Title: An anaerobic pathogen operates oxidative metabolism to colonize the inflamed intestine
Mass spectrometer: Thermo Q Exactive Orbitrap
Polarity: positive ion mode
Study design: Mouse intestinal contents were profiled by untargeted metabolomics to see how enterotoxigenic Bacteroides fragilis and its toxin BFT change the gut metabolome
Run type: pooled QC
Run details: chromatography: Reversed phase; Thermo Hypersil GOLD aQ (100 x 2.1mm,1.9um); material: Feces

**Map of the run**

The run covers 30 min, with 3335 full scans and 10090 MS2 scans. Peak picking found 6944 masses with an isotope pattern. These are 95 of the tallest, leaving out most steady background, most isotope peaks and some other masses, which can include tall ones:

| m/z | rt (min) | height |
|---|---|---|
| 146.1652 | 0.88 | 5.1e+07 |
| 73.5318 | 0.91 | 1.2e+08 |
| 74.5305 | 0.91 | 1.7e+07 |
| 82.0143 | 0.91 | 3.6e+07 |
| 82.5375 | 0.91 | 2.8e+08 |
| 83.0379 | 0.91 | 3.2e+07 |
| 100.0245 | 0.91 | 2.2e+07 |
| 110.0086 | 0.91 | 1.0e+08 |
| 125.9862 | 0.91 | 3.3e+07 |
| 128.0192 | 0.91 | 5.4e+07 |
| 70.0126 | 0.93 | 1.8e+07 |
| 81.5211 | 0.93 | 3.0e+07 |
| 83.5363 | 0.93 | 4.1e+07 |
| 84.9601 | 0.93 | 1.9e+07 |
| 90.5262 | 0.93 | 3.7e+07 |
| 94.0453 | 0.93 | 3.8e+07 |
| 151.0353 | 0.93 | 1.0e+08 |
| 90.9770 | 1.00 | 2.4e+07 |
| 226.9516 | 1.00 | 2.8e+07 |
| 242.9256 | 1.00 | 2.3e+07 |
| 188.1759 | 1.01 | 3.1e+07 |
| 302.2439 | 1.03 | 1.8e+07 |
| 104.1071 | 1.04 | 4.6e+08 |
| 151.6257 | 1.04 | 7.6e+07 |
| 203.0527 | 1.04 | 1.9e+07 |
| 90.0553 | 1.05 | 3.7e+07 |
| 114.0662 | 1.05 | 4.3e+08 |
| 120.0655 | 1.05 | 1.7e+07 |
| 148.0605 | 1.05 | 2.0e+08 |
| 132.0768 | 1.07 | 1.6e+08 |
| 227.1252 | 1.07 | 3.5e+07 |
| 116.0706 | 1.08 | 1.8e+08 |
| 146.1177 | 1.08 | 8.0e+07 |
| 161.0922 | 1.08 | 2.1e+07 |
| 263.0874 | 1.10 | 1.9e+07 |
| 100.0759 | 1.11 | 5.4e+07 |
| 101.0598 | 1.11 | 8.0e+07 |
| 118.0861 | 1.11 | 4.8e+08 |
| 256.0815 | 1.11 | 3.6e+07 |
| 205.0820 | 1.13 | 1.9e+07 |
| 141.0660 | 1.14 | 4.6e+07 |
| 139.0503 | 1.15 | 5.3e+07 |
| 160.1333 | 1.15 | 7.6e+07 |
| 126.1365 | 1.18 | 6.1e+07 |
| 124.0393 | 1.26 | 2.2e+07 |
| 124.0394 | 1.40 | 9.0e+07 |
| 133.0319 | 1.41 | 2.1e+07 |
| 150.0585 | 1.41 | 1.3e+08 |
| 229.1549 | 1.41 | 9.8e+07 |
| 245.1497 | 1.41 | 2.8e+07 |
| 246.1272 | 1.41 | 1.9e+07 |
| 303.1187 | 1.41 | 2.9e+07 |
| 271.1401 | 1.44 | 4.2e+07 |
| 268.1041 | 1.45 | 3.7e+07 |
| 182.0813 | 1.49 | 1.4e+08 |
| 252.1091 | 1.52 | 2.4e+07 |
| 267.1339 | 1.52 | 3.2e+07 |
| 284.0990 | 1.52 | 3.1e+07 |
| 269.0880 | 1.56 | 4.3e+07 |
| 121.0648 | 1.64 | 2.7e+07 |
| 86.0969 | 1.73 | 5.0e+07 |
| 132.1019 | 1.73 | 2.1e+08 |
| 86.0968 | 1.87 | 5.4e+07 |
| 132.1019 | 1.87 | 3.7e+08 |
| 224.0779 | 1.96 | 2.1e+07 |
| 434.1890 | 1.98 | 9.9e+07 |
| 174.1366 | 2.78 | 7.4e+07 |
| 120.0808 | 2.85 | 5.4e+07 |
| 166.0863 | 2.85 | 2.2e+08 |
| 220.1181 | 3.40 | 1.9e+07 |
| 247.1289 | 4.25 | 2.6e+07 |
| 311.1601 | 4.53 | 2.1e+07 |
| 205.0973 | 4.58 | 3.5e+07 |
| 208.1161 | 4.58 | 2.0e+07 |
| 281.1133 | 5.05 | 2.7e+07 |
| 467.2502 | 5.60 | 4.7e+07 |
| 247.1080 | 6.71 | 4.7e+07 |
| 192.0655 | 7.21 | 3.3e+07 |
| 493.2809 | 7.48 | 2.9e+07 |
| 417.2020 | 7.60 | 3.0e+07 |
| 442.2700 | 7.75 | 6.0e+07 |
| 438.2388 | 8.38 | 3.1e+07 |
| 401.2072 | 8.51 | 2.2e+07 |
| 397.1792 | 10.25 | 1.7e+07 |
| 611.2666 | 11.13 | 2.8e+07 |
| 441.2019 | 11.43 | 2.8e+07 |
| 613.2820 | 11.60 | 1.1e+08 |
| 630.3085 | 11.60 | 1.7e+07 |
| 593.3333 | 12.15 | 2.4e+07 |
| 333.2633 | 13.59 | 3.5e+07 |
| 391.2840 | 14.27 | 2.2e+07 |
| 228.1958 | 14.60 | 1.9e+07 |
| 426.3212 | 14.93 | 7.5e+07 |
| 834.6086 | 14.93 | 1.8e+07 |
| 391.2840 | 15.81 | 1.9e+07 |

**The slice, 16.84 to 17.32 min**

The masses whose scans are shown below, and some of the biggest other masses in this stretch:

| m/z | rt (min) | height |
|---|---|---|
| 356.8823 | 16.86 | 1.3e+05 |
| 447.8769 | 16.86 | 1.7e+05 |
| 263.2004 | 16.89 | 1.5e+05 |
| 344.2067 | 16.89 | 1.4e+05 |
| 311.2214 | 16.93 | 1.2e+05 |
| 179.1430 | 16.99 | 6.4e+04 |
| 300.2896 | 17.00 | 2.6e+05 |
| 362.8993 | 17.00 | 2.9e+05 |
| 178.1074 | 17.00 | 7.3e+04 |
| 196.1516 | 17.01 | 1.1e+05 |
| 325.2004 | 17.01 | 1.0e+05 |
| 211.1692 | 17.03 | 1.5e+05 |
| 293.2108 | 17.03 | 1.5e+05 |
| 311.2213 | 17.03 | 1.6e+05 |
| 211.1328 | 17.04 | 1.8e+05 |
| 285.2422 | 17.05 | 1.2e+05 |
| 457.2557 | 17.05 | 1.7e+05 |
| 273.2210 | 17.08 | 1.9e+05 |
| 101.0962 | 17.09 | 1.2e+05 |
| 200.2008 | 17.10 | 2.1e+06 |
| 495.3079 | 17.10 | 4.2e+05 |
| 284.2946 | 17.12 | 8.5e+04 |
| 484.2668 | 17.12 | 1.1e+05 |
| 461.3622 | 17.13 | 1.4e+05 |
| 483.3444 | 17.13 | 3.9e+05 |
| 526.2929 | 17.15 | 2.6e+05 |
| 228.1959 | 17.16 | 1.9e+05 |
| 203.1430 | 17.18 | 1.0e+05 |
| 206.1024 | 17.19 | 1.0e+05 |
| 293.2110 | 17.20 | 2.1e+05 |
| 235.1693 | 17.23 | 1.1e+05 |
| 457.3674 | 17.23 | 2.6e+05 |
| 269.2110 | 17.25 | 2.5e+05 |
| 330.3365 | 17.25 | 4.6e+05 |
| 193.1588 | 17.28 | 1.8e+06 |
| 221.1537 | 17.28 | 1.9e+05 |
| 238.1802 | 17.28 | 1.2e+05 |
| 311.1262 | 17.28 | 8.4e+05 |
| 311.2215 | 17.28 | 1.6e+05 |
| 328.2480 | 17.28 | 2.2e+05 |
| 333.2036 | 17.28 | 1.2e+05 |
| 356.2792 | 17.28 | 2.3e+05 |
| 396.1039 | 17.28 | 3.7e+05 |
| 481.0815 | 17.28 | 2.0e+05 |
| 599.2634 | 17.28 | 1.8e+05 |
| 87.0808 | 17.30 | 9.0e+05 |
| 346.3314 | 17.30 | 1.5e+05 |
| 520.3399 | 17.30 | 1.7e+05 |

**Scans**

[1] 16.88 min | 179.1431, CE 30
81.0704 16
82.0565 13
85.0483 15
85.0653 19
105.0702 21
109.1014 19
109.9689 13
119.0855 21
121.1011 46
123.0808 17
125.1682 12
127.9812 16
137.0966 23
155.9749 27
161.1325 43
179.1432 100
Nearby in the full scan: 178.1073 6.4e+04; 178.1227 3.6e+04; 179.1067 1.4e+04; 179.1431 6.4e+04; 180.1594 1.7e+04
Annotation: Ion formula C12H19O+; adduct and structure open.
Possible structures (probability): 1,3,3-trimethyl-2,6,7,7a-tetrahydro-1H-inden-5-one, CC1CC(C)(C)C2=CC(=O)CCC21 as [M+H]+ 0.11; 4-(6,6-dimethylcyclohexen-1-yl)but-3-en-2-one, CC(=O)C=CC1=CCCCC1(C)C as [M+H]+ 0.10; 5,8-dimethyl-4,4a,5,6,7,8-hexahydro-3H-naphthalen-2-one, CC1CCC(C)C2CCC(=O)C=C12 as [M+H]+ 0.09; 6-Dodecen-4-olide, CCCCCC=CCC1CCC(=O)O1 as [M+H-H2O]+ 0.07; 4-(4,6-dimethylcyclohex-3-en-1-yl)but-3-en-2-one, CC(=O)C=CC1CC=C(C)CC1C as [M+H]+ 0.06; other 0.57
Peak assignments: 81.0704: C6H9+ loss of C6H10O; 85.0653: C5H9O+ loss of C7H10; 105.0702: C8H9+ loss of C4H10O; 109.1014: C8H13+ loss of C4H6O; 119.0855: C9H11+ loss of C3H8O; 121.1011: C9H13+ loss of C3H6O; 123.0808: C8H11O+ loss of C4H8; 137.0966: C9H13O+ loss of C3H6; 161.1325: C12H17+ loss of H2O; 179.1432: precursor

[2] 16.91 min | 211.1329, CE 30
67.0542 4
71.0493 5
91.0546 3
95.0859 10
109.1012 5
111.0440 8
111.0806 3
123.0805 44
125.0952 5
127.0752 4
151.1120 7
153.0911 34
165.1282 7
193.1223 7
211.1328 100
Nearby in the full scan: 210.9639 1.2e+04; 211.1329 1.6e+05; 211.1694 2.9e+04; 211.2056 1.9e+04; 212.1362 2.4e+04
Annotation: Ion formula C12H19O3+; adduct and structure open.
Peak assignments: 67.0542: C5H7+; 71.0493: C4H7O+; 91.0546: C7H7+; 95.0859: C7H11+; 109.1012: C8H13+; 111.0440: C6H7O2+; 111.0806: C7H11O+; 123.0805: C8H11O+ loss of C4H8O2; 127.0752: C7H11O2+ loss of C5H8O; 151.1120: C10H15O+ loss of C2H4O2; 153.0911: C9H13O2+ loss of C3H6O; 165.1282: C11H17O+ loss of CH2O2; 193.1223: C12H17O2+ loss of H2O; 211.1328: precursor

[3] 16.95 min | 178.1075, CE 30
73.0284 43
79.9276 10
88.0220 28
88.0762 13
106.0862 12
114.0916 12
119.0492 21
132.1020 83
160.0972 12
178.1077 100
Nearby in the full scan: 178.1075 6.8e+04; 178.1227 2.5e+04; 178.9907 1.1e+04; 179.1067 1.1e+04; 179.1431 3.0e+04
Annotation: Ion formula C7H16NO4+; adduct and structure open. Likely class: Carboxylic acids and derivatives.
Possible structures for C7H15NO4 [M+H]+ (probability): 2-[bis(2-hydroxyethyl)amino]ethyl formate, O=COCCN(CCO)CCO 0.21; other 0.79
Peak assignments: 73.0284: C3H5O2+; 88.0762: C4H10NO+ loss of C3H6O3; 106.0862: C4H12NO2+ loss of C3H4O2; 114.0916: C6H12NO+ loss of CH2O2 + H2O; 132.1020: C6H14NO2+ loss of CH2O2; 160.0972: C7H14NO3+ loss of H2O; 178.1077: precursor

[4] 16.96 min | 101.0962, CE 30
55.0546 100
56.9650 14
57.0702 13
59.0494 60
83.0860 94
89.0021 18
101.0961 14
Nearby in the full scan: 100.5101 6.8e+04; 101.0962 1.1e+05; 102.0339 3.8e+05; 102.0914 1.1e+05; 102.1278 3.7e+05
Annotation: Likely formula C6H12O ([M+H]+, ion C6H13O+).
Peak assignments: 55.0546: C4H7+ loss of C2H6O; 57.0702: C4H9+ loss of C2H4O; 59.0494: C3H7O+ loss of C3H6; 83.0860: C6H11+ loss of H2O; 101.0961: precursor

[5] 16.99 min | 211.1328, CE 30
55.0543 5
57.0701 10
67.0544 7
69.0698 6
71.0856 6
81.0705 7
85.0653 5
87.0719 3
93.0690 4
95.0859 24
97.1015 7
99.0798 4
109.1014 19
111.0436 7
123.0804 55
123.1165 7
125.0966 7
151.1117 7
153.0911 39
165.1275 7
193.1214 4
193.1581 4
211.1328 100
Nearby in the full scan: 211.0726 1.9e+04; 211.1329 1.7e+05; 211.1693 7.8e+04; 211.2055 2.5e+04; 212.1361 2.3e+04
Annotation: Ion formula C12H19O3+; adduct and structure open.
Peak assignments: 55.0543: C4H7+; 57.0701: C4H9+; 67.0544: C5H7+; 69.0698: C5H9+; 71.0856: C5H11+; 81.0705: C6H9+; 85.0653: C5H9O+; 93.0690: C7H9+; 95.0859: C7H11+; 97.1015: C7H13+; 99.0798: C6H11O+; 109.1014: C8H13+; 111.0436: C6H7O2+; 123.0804: C8H11O+ loss of C4H8O2; 123.1165: C9H15+ loss of C3H4O3; 125.0966: C8H13O+ loss of C4H6O2; 151.1117: C10H15O+ loss of C2H4O2; 153.0911: C9H13O2+ loss of C3H6O; 165.1275: C11H17O+ loss of CH2O2; 211.1328: precursor

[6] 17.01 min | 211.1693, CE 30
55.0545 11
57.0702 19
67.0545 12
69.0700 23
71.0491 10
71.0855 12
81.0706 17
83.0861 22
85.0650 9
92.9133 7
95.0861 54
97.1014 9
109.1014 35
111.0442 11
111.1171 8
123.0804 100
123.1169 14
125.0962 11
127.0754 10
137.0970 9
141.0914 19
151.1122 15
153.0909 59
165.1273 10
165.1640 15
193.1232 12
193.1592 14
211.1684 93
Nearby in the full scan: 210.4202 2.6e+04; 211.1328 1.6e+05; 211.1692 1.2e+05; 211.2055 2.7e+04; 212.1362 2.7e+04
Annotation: Likely formula C13H22O2 ([M+H]+, ion C13H23O2+). The spectrum may be mixed.
Peak assignments: 55.0545: C4H7+; 57.0702: C4H9+; 67.0545: C5H7+; 69.0700: C5H9+; 71.0491: C4H7O+; 71.0855: C5H11+; 81.0706: C6H9+; 83.0861: C6H11+; 85.0650: C5H9O+; 95.0861: C7H11+; 97.1014: C7H13+; 109.1014: C8H13+; 111.0442: C6H7O2+; 111.1171: C8H15+; 123.0804: C8H11O+ loss of C5H12O; 123.1169: C9H15+ loss of C4H8O2; 125.0962: C8H13O+ loss of C5H10O; 127.0754: C7H11O2+ loss of C6H12; 137.0970: C9H13O+ loss of C4H10O; 141.0914: C8H13O2+ loss of C5H10; 151.1122: C10H15O+ loss of C3H8O; 153.0909: C9H13O2+ loss of C4H10; 165.1273: C11H17O+ loss of C2H6O; 165.1640: C12H21+ loss of CH2O2; 193.1592: C13H21O+ loss of H2O; 211.1684: precursor

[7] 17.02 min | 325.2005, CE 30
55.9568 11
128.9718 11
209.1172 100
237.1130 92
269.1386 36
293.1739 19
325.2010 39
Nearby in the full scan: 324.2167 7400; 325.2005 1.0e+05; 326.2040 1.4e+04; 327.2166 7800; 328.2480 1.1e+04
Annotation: Mass differences fit CH4O to 293.1739, C4H8 to 269.1386. Ranked ion formulas (unconfirmed): C18H29O5+ 0.81. Top candidate: [M+H]+ of C18H28O5. Assuming C18H29O5+: peaks explained: 293.1739 C17H25O4+, 269.1386 C14H21O5+, 237.1130 C13H17O4+, 209.1172 C12H17O3+. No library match.

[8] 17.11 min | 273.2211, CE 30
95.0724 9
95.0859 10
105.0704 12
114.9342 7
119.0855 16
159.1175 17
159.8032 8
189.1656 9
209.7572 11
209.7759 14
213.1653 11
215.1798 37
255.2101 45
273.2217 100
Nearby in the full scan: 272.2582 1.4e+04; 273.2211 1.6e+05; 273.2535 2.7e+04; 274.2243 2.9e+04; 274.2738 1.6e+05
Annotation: Ion formula C19H29O+; adduct and structure open.
Peak assignments: 95.0859: C7H11+; 105.0704: C8H9+; 119.0855: C9H11+; 159.1175: C12H15+; 215.1798: C16H23+ loss of C3H6O; 255.2101: C19H27+ loss of H2O; 273.2217: precursor

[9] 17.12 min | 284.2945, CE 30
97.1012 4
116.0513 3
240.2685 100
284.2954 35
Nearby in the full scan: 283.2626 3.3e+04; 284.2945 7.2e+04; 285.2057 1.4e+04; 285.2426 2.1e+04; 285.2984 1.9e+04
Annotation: Ion formula C18H38NO+; adduct and structure open.
Peak assignments: 97.1012: C7H13+; 240.2685: C16H34N+ loss of C2H4O; 284.2954: precursor

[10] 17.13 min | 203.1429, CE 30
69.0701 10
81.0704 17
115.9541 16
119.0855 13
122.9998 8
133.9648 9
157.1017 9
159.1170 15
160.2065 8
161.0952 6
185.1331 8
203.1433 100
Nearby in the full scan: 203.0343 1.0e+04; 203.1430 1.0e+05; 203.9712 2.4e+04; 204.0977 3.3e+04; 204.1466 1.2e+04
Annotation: Ion formula C14H19O+; adduct and structure open.
Peak assignments: 69.0701: C5H9+; 81.0704: C6H9+; 119.0855: C9H11+ loss of C5H8O; 157.1017: C12H13+ loss of C2H6O; 159.1170: C12H15+ loss of C2H4O; 161.0952: C11H13O+ loss of C3H6; 185.1331: C14H17+ loss of H2O; 203.1433: precursor

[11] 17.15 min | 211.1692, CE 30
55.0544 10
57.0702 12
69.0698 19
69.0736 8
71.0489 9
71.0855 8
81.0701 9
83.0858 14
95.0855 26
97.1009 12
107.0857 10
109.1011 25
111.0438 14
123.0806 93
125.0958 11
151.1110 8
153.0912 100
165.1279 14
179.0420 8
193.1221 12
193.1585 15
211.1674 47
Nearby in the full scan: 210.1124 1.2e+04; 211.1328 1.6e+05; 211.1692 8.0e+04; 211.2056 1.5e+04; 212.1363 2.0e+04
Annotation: Ion formula C13H23O2+; adduct and structure open.
Peak assignments: 55.0544: C4H7+; 57.0702: C4H9+; 69.0698: C5H9+; 71.0489: C4H7O+; 71.0855: C5H11+; 81.0701: C6H9+; 83.0858: C6H11+; 95.0855: C7H11+; 97.1009: C7H13+; 107.0857: C8H11+; 109.1011: C8H13+; 111.0438: C6H7O2+; 123.0806: C8H11O+ loss of C5H12O; 125.0958: C8H13O+ loss of C5H10O; 151.1110: C10H15O+ loss of C3H8O; 153.0912: C9H13O2+ loss of C4H10; 165.1279: C11H17O+ loss of C2H6O; 193.1585: C13H21O+ loss of H2O; 211.1674: precursor

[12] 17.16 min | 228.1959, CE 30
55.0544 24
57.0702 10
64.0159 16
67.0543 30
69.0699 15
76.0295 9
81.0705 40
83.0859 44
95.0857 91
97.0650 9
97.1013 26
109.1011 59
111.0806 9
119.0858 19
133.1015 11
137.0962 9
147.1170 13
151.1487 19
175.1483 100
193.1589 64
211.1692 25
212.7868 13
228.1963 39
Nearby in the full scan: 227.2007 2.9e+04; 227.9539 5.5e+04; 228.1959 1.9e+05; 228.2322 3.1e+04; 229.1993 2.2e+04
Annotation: Ion formula C13H26NO2+; adduct and structure open. Likely class: Fatty Acyls.
Peak assignments: 55.0544: C4H7+; 57.0702: C4H9+; 67.0543: C5H7+; 69.0699: C5H9+; 81.0705: C6H9+; 83.0859: C6H11+; 95.0857: C7H11+; 97.0650: C6H9O+; 97.1013: C7H13+; 109.1011: C8H13+; 111.0806: C7H11O+; 119.0858: C9H11+; 133.1015: C10H13+; 147.1170: C11H15+; 151.1487: C11H19+ loss of C2H7NO2; 175.1483: C13H19+ loss of 2 H2O + NH3; 193.1589: C13H21O+ loss of H2O + NH3; 211.1692: C13H23O2+ loss of NH3; 228.1963: precursor

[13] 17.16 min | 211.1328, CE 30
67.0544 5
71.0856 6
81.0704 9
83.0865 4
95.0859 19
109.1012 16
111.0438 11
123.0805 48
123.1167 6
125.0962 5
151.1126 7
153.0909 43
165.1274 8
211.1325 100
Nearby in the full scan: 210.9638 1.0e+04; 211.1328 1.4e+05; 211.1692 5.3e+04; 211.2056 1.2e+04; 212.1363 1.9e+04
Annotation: Ion formula C12H19O3+; adduct and structure open.
Peak assignments: 67.0544: C5H7+; 71.0856: C5H11+; 81.0704: C6H9+; 83.0865: C6H11+; 95.0859: C7H11+; 109.1012: C8H13+; 111.0438: C6H7O2+; 123.0805: C8H11O+ loss of C4H8O2; 123.1167: C9H15+ loss of C3H4O3; 125.0962: C8H13O+ loss of C4H6O2; 151.1126: C10H15O+ loss of C2H4O2; 153.0909: C9H13O2+ loss of C3H6O; 165.1274: C11H17O+ loss of CH2O2; 211.1325: precursor

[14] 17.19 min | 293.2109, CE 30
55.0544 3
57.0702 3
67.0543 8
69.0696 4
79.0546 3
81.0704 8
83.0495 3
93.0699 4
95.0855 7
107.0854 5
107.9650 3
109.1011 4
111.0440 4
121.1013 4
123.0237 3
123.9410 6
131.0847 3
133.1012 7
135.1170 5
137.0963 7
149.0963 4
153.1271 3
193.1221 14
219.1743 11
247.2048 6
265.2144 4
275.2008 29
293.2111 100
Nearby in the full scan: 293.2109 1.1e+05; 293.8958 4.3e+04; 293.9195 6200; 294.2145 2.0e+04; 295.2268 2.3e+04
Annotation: Ion formula C18H29O3+; adduct and structure open.
Peak assignments: 55.0544: C4H7+; 57.0702: C4H9+; 67.0543: C5H7+; 69.0696: C5H9+; 79.0546: C6H7+; 81.0704: C6H9+; 83.0495: C5H7O+; 93.0699: C7H9+; 95.0855: C7H11+; 107.0854: C8H11+; 109.1011: C8H13+; 111.0440: C6H7O2+; 121.1013: C9H13+; 131.0847: C10H11+; 133.1012: C10H13+; 135.1170: C10H15+; 137.0963: C9H13O+; 149.0963: C10H13O+; 153.1271: C10H17O+; 193.1221: C12H17O2+; 219.1743: C15H23O+ loss of C3H6O2; 275.2008: C18H27O2+ loss of H2O; 293.2111: precursor

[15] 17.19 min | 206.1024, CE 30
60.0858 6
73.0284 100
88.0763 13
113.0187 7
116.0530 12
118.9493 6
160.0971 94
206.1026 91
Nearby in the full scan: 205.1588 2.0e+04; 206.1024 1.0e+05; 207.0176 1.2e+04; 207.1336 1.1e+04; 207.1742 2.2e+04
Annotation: Likely formula C8H15NO5 ([M+H]+, ion C8H16NO5+). Likely class: Carboxylic acids and derivatives.
Possible structures for C8H15NO5 [M+H]+ (probability): O=COCCN(CCO)CCOC=O (in silico) 0.12; other 0.88
Peak assignments: 73.0284: C3H5O2+; 88.0763: C4H10NO+; 160.0971: C7H14NO3+ loss of CH2O2; 206.1026: precursor

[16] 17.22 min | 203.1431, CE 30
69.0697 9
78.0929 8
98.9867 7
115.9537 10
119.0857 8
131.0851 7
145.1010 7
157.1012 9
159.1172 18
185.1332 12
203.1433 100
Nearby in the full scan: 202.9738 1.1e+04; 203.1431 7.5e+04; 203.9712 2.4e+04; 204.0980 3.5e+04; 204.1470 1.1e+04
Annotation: Ion formula C14H19O+; adduct and structure open.
Peak assignments: 69.0697: C5H9+; 119.0857: C9H11+ loss of C5H8O; 131.0851: C10H11+ loss of C4H8O; 145.1010: C11H13+ loss of C3H6O; 157.1012: C12H13+ loss of C2H6O; 159.1172: C12H15+ loss of C2H4O; 185.1332: C14H17+ loss of H2O; 203.1433: precursor

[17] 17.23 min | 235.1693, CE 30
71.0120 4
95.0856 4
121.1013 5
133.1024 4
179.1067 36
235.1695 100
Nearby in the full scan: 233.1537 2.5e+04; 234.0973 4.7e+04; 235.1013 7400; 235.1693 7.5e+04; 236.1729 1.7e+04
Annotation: Ion formula C15H23O2+; adduct and structure open.
Peak assignments: 71.0120: C3H3O2+; 95.0856: C7H11+; 121.1013: C9H13+; 179.1067: C11H15O2+ loss of C4H8; 235.1695: precursor

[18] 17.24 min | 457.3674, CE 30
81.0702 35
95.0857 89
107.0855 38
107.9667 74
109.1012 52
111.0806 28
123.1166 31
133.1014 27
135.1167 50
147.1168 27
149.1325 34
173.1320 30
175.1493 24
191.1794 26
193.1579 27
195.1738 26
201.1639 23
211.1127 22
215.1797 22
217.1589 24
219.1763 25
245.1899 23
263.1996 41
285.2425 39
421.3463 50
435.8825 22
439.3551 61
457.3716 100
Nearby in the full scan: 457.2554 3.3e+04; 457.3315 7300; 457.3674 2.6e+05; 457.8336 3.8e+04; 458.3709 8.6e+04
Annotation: Mass differences fit 2 H2O to 421.3463. Small ions: 173.1320 C13H17+, 149.1325 C11H17+, 147.1168 C11H15+, 135.1167 C10H15+, 133.1014 C10H13+, 123.1166 C9H15+, 111.0806 C7H11O+, 109.1012 C8H13+, 107.0855 C8H11+, 95.0857 C7H11+, 81.0702 C6H9+. No formula scored well. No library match.

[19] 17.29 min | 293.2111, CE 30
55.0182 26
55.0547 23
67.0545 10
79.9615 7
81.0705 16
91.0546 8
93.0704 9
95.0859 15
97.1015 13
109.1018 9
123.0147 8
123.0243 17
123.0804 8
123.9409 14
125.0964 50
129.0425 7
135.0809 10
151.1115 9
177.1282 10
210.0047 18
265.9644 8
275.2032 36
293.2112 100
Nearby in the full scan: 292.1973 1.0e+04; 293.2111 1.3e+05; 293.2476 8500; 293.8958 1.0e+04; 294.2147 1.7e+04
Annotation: Ion formula C18H29O3+; adduct and structure open.
Peak assignments: 55.0182: C3H3O+; 55.0547: C4H7+; 67.0545: C5H7+; 81.0705: C6H9+; 91.0546: C7H7+; 93.0704: C7H9+; 95.0859: C7H11+; 97.1015: C7H13+; 109.1018: C8H13+; 123.0804: C8H11O+; 125.0964: C8H13O+; 135.0809: C9H11O+; 151.1115: C10H15O+; 177.1282: C12H17O+; 293.2112: precursor

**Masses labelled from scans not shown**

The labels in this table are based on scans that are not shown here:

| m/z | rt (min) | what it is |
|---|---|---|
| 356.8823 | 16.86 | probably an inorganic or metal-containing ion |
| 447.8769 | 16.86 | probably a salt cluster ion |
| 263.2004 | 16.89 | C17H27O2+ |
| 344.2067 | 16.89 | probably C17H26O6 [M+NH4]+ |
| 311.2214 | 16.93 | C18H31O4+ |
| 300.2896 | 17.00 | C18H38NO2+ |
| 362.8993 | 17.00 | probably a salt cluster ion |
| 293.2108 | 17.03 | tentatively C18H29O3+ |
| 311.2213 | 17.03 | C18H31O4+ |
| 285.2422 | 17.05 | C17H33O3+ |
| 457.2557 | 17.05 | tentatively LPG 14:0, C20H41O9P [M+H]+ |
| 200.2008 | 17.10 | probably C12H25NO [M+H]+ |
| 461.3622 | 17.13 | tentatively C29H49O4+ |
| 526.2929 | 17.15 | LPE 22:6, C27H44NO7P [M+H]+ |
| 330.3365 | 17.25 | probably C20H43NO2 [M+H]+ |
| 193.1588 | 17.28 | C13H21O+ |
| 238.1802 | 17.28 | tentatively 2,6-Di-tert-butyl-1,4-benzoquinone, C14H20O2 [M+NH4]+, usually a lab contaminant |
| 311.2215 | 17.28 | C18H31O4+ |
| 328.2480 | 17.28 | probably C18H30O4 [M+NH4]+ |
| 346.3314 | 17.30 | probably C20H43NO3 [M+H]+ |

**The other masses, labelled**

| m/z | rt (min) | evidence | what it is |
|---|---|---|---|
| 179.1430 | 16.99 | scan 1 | C12H19O+ |
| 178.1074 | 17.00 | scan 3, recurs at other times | C7H16NO4+ (perhaps background, or a peak's tail) |
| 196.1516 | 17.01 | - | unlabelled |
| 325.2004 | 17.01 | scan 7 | unlabelled |
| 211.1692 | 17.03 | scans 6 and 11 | probably C13H22O2 [M+H]+ (the spectrum may be mixed) |
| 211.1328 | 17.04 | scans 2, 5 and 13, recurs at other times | C12H19O3+ (perhaps background, or a peak's tail) |
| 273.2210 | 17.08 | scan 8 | C19H29O+ |
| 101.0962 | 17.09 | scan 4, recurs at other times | probably C6H12O [M+H]+ (perhaps background, or a peak's tail) |
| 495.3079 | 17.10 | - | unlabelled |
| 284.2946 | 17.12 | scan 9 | C18H38NO+ |
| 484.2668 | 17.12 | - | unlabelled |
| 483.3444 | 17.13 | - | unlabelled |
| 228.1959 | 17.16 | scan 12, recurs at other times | C13H26NO2+ (perhaps background, or a peak's tail) |
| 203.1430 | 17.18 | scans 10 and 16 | C14H19O+ |
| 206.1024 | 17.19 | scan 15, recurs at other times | probably C8H15NO5 [M+H]+ (perhaps background, or a peak's tail) |
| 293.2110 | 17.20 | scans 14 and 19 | C18H29O3+ |
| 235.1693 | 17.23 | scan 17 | C15H23O2+ |
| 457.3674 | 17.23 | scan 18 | unlabelled |
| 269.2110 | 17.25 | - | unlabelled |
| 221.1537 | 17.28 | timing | probably [M+H]+ of the molecule that gives 238.1802 (tentatively 2,6-Di-tert-butyl-1,4-benzoquinone), usually a lab contaminant |
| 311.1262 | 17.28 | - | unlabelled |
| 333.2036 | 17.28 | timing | probably [M+Na]+ of the molecule that gives 328.2480 (C18H30O4) |
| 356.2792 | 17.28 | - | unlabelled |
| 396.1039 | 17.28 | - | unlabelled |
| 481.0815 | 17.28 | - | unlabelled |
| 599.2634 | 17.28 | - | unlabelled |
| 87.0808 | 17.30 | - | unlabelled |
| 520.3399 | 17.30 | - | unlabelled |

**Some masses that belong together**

- At 17.28 min, 2 masses probably come from one molecule, tentatively 2,6-Di-tert-butyl-1,4-benzoquinone (C14H20O2), usually a lab contaminant: 238.1802 [M+NH4]+ and 221.1537 [M+H]+.
- At 17.28 min, 2 masses probably come from one molecule, C18H30O4: 328.2480 [M+NH4]+ and 333.2036 [M+Na]+.